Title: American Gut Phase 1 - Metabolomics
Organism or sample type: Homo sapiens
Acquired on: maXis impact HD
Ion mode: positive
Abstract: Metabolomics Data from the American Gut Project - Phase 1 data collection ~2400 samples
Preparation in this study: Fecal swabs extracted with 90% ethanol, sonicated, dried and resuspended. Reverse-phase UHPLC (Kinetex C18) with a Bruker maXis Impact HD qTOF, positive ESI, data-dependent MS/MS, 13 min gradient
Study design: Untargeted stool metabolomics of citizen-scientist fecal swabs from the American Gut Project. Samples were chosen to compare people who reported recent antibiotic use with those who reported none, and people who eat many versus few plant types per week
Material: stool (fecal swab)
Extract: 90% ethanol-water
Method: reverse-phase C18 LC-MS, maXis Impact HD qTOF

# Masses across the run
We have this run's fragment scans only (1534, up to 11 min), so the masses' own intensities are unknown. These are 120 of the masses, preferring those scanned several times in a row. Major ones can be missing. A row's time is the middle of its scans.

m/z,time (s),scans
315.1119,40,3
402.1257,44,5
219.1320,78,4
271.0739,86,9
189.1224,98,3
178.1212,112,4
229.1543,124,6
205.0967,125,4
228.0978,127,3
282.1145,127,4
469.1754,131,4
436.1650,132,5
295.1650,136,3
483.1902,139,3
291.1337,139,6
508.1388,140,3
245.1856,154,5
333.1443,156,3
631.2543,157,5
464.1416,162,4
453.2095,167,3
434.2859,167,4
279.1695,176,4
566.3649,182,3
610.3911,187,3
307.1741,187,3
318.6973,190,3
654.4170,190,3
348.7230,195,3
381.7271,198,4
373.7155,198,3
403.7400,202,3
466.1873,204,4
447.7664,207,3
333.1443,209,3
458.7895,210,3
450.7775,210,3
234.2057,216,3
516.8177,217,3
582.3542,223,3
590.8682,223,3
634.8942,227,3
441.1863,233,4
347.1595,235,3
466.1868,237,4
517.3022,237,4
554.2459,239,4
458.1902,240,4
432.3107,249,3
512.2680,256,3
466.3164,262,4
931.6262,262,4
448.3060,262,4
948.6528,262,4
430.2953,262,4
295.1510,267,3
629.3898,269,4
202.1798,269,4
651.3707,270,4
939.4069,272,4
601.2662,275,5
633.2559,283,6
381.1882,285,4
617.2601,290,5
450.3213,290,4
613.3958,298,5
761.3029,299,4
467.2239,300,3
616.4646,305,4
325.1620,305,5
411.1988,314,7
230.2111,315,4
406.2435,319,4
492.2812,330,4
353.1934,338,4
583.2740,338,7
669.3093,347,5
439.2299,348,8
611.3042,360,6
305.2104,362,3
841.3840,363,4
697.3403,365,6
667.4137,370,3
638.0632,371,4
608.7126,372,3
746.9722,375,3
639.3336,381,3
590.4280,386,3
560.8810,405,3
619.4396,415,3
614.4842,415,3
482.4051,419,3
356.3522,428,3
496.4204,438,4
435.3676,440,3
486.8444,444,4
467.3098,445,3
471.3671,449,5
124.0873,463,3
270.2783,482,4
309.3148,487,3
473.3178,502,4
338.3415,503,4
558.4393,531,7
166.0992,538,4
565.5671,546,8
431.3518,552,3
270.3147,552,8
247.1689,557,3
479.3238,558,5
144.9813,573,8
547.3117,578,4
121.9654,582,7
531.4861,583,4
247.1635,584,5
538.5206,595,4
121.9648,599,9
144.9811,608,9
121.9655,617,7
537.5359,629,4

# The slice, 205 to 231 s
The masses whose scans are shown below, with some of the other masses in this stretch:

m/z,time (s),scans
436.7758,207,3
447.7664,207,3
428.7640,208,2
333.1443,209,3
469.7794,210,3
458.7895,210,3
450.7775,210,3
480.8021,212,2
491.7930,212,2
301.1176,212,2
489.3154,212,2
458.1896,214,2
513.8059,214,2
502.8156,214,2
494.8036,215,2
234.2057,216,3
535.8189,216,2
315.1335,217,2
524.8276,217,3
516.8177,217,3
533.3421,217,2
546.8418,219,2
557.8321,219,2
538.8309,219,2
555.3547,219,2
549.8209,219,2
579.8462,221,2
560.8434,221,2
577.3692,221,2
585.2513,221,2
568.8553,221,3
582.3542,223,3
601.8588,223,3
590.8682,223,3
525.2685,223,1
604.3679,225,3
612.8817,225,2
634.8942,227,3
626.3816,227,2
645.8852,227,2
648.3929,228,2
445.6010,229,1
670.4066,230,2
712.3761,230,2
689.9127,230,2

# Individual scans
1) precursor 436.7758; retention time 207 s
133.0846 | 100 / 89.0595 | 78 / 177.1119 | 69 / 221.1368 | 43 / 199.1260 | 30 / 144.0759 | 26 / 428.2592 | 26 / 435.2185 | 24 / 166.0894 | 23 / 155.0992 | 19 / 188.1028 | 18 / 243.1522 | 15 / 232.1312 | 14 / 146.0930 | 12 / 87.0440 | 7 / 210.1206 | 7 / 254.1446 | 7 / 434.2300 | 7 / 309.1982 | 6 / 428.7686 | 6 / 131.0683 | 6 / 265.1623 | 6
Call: By mass alone: 144.0759 C5H10N3O2+, 89.0595 C4H9O2+, 87.0440 C4H7O2+. Formula: undetermined. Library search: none.

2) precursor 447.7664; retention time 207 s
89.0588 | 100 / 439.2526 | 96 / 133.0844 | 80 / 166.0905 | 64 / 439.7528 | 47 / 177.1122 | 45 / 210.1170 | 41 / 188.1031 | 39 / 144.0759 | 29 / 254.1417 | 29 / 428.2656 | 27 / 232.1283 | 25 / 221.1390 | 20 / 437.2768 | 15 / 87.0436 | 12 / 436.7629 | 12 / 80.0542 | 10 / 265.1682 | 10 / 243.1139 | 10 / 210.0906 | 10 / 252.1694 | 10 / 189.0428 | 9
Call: By mass alone: 144.0759 C5H10N3O2+, 89.0588 C4H9O2+, 87.0436 C4H7O2+. Formula: undetermined. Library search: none.

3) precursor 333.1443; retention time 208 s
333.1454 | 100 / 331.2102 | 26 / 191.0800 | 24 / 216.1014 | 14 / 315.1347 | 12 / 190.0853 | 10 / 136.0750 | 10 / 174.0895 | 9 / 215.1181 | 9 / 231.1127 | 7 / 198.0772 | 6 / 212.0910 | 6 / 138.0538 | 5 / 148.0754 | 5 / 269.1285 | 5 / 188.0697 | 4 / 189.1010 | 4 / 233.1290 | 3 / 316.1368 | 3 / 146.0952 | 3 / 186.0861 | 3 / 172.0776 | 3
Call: C17H21N2O5+; most likely C17H20N2O5 as [M+H]+. No structure assigned. (p = 0.76).
Annotated peaks: 333.1454 = precursor; 315.1347 = C17H19N2O4+; 269.1285 = C16H17N2O2+; 233.1290 = C13H17N2O2+; 231.1127 = C13H15N2O2+; 216.1014 = C13H14NO2+; 215.1181 = C13H15N2O+; 212.0910 = C10H14NO4+; 198.0772 = C12H10N2O+•; 191.0800 = C10H11N2O2+; 190.0853 = C11H12NO2+; 189.1010 = C11H13N2O+; 188.0697 = C11H10NO2+; 148.0754 = C9H10NO+; 146.0952 = C10H12N+; 138.0538 = C7H8NO2+; 136.0750 = C8H10NO+

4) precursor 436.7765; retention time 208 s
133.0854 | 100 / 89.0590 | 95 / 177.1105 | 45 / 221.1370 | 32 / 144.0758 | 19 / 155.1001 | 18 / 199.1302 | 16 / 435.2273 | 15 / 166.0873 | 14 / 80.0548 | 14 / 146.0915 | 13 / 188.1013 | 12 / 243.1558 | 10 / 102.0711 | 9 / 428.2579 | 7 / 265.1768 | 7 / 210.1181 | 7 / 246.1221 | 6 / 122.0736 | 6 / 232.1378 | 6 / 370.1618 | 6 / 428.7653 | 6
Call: By mass alone: 146.0915 C5H12N3O2+, 144.0758 C5H10N3O2+, 89.0590 C4H9O2+. Formula: undetermined. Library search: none.

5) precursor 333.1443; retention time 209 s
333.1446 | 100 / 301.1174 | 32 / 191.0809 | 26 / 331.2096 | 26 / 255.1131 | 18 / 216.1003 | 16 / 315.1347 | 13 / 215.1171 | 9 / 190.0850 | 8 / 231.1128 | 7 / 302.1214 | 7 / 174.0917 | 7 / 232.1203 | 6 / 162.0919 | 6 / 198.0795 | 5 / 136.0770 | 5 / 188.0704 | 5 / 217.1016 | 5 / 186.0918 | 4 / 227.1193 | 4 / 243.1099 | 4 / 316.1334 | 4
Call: C17H21N2O5+; most likely C17H20N2O5 as [M+H]+. No structure assigned. This scan alone may not settle the call. (p = 0.90).
Annotated peaks: 333.1446 = precursor; 315.1347 = C17H19N2O4+; 301.1174 = C16H17N2O4+; 255.1131 = C15H15N2O2+; 243.1099 = C11H17NO5+•; 232.1203 = C13H16N2O2+•; 231.1128 = C13H15N2O2+; 216.1003 = C13H14NO2+; 215.1171 = C13H15N2O+; 198.0795 = C12H10N2O+•; 191.0809 = C10H11N2O2+; 190.0850 = C11H12NO2+; 188.0704 = C11H10NO2+; 186.0918 = C12H12NO+; 174.0917 = C11H12NO+; 162.0919 = C10H12NO+

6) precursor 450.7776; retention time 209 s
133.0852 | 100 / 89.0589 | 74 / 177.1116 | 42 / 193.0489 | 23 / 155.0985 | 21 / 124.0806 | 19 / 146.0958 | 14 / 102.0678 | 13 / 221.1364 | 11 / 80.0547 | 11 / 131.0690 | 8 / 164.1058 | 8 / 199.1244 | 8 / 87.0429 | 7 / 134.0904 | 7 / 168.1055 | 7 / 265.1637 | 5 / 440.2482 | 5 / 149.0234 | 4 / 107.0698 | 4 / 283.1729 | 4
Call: By mass alone: 146.0958 C10H12N+, 89.0589 C4H9O2+, 87.0429 C4H7O2+. Formula: undetermined. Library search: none.

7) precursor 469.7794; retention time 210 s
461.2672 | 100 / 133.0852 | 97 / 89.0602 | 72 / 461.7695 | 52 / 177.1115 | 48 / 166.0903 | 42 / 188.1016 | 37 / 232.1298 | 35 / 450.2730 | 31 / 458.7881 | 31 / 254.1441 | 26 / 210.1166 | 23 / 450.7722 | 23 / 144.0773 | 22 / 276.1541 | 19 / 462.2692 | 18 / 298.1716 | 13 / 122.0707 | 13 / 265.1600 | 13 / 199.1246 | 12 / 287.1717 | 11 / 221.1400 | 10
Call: By mass alone: 122.0707 C6H8N3+, 89.0602 C4H9O2+. Formula: undetermined. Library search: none.

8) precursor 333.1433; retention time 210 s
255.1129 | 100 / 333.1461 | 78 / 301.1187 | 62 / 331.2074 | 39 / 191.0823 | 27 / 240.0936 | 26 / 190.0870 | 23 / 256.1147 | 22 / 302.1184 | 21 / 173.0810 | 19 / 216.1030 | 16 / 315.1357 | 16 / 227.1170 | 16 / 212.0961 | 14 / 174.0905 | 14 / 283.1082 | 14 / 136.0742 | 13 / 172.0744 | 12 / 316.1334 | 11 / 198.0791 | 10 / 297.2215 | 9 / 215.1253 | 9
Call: C17H21N2O5+; most likely C17H20N2O5 as [M+H]+. No structure assigned. (p = 0.90).
Annotated peaks: 333.1461 = precursor; 301.1187 = C16H17N2O4+; 283.1082 = C16H15N2O3+; 255.1129 = C15H15N2O2+; 227.1170 = C14H15N2O+; 198.0791 = C12H10N2O+•; 191.0823 = C10H11N2O2+; 190.0870 = C11H12NO2+; 174.0905 = C11H12NO+; 173.0810 = C8H13O4+; 172.0744 = C11H10NO+

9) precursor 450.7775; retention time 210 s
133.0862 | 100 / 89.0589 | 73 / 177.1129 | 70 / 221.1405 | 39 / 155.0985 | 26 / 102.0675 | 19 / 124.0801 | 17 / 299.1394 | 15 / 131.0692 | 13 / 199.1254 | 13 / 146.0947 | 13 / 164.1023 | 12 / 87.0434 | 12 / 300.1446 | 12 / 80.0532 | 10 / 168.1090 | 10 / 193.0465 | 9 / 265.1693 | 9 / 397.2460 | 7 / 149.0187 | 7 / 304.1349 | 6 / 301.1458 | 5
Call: By mass alone: 133.0862 C6H13O3+, 89.0589 C4H9O2+, 87.0434 C4H7O2+. Formula: undetermined. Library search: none.

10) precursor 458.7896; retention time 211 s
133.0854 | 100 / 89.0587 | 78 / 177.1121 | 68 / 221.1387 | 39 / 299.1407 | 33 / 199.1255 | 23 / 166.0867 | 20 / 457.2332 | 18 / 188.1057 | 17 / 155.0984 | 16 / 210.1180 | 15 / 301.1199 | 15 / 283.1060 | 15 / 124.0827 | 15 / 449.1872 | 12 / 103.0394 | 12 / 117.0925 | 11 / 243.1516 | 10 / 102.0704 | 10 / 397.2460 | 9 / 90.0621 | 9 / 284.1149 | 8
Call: By mass alone: 166.0867 C9H12NO2+, 103.0394 C4H7O3+, 89.0587 C4H9O2+. Formula: undetermined. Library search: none.

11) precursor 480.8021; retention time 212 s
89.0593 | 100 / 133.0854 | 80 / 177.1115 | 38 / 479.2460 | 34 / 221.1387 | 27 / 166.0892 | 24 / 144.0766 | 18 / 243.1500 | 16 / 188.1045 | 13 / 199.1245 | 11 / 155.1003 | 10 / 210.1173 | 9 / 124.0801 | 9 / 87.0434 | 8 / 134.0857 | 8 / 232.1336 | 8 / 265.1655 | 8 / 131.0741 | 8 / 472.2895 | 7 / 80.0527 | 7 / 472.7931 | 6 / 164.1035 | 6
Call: By mass alone: 89.0593 C4H9O2+, 87.0434 C4H7O2+. Formula: undetermined. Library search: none.

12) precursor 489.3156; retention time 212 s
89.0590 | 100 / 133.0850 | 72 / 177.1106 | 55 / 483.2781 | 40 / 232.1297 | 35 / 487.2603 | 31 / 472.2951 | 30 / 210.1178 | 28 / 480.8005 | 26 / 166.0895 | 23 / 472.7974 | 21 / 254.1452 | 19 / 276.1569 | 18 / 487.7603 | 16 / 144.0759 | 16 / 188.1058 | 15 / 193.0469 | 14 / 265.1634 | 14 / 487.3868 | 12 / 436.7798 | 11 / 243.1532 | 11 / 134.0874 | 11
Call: By mass alone: 144.0759 C5H10N3O2+, 89.0590 C4H9O2+. Formula: undetermined. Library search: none.

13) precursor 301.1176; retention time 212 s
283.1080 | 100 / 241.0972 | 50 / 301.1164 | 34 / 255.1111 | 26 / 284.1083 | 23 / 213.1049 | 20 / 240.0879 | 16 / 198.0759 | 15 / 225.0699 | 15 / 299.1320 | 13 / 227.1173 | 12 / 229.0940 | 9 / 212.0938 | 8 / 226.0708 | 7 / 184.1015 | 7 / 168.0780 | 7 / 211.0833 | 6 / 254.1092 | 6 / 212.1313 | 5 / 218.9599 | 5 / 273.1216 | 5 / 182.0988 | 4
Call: The ion is C16H17N2O4+. (p = 0.98).
Annotated peaks: 301.1164 = precursor; 283.1080 = C16H15N2O3+; 273.1216 = C15H17N2O3+; 255.1111 = C15H15N2O2+; 241.0972 = C14H13N2O2+; 240.0879 = C14H12N2O2+•; 227.1173 = C14H15N2O+; 198.0759 = C9H12NO4+

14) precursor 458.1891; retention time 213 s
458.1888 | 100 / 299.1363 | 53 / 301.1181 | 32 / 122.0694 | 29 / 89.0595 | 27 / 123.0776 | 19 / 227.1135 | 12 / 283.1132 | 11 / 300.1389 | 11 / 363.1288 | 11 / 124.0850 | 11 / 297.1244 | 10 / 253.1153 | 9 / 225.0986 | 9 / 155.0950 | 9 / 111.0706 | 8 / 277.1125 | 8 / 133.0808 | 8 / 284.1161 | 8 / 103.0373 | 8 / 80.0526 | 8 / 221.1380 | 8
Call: By mass alone: 89.0595 C4H9O2+. Formula: undetermined. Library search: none.

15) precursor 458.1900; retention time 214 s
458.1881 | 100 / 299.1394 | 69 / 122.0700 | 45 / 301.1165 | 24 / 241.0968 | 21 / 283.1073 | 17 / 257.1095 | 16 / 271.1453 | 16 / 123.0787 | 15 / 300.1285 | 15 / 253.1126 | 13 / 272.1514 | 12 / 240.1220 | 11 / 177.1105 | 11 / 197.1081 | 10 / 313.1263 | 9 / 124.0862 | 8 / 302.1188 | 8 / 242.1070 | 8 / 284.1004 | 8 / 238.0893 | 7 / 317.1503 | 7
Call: By mass alone: 124.0862 C6H10N3+. Formula candidates: C19H24N9O5+ 0.15. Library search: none.

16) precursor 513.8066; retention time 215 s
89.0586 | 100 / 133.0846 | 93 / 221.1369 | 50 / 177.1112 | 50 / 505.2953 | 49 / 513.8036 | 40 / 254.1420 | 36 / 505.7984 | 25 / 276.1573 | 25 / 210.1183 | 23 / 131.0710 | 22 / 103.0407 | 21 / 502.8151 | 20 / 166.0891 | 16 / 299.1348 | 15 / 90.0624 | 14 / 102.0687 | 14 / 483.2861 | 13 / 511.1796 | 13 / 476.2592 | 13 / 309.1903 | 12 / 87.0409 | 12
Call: By mass alone: 131.0710 C6H11O3+, 89.0586 C4H9O2+. Formula: undetermined. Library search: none.

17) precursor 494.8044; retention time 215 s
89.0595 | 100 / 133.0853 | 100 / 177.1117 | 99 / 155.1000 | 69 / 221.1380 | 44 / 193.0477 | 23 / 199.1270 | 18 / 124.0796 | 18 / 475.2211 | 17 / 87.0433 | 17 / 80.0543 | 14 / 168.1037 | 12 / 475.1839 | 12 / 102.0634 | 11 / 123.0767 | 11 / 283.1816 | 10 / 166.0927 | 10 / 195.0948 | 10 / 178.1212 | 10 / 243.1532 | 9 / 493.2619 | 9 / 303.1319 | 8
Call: By mass alone: 89.0595 C4H9O2+, 87.0433 C4H7O2+. Formula: undetermined. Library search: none.

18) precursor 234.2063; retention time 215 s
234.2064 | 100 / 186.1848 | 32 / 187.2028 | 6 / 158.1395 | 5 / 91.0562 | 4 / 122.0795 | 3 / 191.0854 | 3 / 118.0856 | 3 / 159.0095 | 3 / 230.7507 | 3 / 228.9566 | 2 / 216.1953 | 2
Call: Best ion formula, uncertain: C12H28NO3+. (p = 0.89).
Annotated peaks: 234.2064 = precursor; 216.1953 = C12H26NO2+; 186.1848 = C11H24NO+; 118.0856 = C5H12NO2+

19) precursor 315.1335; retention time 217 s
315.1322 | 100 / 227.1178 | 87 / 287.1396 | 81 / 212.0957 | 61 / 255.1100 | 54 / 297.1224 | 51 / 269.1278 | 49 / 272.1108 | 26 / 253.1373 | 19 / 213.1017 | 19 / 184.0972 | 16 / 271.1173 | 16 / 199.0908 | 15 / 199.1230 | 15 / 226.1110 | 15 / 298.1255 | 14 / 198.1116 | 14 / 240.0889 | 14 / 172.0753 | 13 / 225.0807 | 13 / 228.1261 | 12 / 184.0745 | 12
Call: C17H19N2O4+; most likely C17H18N2O4 as [M+H]+. No structure assigned. (p = 0.79).
Annotated peaks: 315.1322 = precursor; 297.1224 = C17H17N2O3+; 287.1396 = C16H19N2O3+; 269.1278 = C16H17N2O2+; 240.0889 = C14H12N2O2+•; 228.1261 = C14H16N2O+•; 227.1178 = C14H15N2O+; 226.1110 = C14H14N2O+•; 199.1230 = C13H15N2+; 184.0972 = C9H14NO3+; 172.0753 = C11H10NO+

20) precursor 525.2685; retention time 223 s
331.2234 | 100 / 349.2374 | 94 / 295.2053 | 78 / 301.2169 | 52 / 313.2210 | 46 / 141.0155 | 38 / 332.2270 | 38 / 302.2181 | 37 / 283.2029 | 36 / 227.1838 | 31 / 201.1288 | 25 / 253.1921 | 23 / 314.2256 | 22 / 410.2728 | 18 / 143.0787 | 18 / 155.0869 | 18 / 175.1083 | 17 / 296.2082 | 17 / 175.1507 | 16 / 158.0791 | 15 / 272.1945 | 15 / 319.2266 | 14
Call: Best ion formula, uncertain: C27H41O10+. This scan alone may not settle the call.

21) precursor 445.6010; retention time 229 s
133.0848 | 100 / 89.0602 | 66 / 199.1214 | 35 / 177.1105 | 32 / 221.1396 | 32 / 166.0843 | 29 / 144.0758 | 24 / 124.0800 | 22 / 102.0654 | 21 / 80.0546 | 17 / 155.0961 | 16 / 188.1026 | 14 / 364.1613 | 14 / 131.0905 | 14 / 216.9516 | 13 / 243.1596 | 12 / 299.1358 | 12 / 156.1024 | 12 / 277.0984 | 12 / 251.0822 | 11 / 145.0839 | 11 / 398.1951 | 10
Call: By mass alone: 156.1024 C8H14NO2+, 144.0758 C5H10N3O2+, 102.0654 C3H8N3O+, 89.0602 C4H9O2+. Formula: undetermined. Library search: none.

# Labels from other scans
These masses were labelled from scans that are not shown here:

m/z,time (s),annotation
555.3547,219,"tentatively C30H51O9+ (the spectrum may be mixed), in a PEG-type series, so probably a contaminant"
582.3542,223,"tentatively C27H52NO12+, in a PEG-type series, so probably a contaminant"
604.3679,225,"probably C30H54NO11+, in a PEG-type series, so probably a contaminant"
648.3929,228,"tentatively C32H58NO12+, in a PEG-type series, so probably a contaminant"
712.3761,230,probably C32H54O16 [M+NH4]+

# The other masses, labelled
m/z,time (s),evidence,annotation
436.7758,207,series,"probably an ethoxylated polymer, in a series with steps of C2H4O"
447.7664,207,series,"probably an ethoxylated polymer, in a series with steps of C2H4O"
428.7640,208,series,"probably an ethoxylated polymer, in a series with steps of C2H4O"
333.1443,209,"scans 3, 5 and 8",probably C17H20N2O5 [M+H]+
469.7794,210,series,"probably an ethoxylated polymer, in a series with steps of C2H4O"
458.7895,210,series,"probably an ethoxylated polymer, in a series with steps of C2H4O"
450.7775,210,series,"probably an ethoxylated polymer, in a series with steps of C2H4O"
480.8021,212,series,"probably an ethoxylated polymer, in a series with steps of C2H4O"
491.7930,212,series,"probably an ethoxylated polymer, in a series with steps of C2H4O"
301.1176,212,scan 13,C16H17N2O4+
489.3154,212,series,"probably an ethoxylated polymer, in a series with steps of C2H4O"
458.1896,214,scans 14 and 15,unknown
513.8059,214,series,"probably an ethoxylated polymer, in a series with steps of C2H4O"
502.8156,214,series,"probably an ethoxylated polymer, in a series with steps of C2H4O"
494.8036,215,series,"probably an ethoxylated polymer, in a series with steps of C2H4O"
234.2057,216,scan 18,tentatively C12H28NO3+
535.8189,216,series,"probably an ethoxylated polymer, in a series with steps of C2H4O"
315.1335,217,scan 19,probably C17H18N2O4 [M+H]+
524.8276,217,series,"probably an ethoxylated polymer, in a series with steps of C2H4O"
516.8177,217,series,"probably an ethoxylated polymer, in a series with steps of C2H4O"
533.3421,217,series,"probably an ethoxylated polymer, in a series with steps of C2H4O"
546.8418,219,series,"probably an ethoxylated polymer, in a series with steps of C2H4O"
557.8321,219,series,"probably an ethoxylated polymer, in a series with steps of C2H4O"
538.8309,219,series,"probably an ethoxylated polymer, in a series with steps of C2H4O"
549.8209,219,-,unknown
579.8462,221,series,"probably an ethoxylated polymer, in a series with steps of C2H4O"
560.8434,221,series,"probably an ethoxylated polymer, in a series with steps of C2H4O"
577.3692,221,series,"probably an ethoxylated polymer, in a series with steps of C2H4O"
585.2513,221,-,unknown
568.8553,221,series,"probably an ethoxylated polymer, in a series with steps of C2H4O"
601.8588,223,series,"probably an ethoxylated polymer, in a series with steps of C2H4O"
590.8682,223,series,"probably an ethoxylated polymer, in a series with steps of C2H4O"
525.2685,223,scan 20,tentatively C27H41O10+
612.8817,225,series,"probably an ethoxylated polymer, in a series with steps of C2H4O"
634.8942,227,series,"probably an ethoxylated polymer, in a series with steps of C2H4O"
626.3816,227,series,"probably an ethoxylated polymer, in a series with steps of C2H4O"
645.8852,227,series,"probably an ethoxylated polymer, in a series with steps of C2H4O"
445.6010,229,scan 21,unknown
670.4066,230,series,"probably an ethoxylated polymer, in a series with steps of C2H4O"
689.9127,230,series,"probably an ethoxylated polymer, in a series with steps of C2H4O"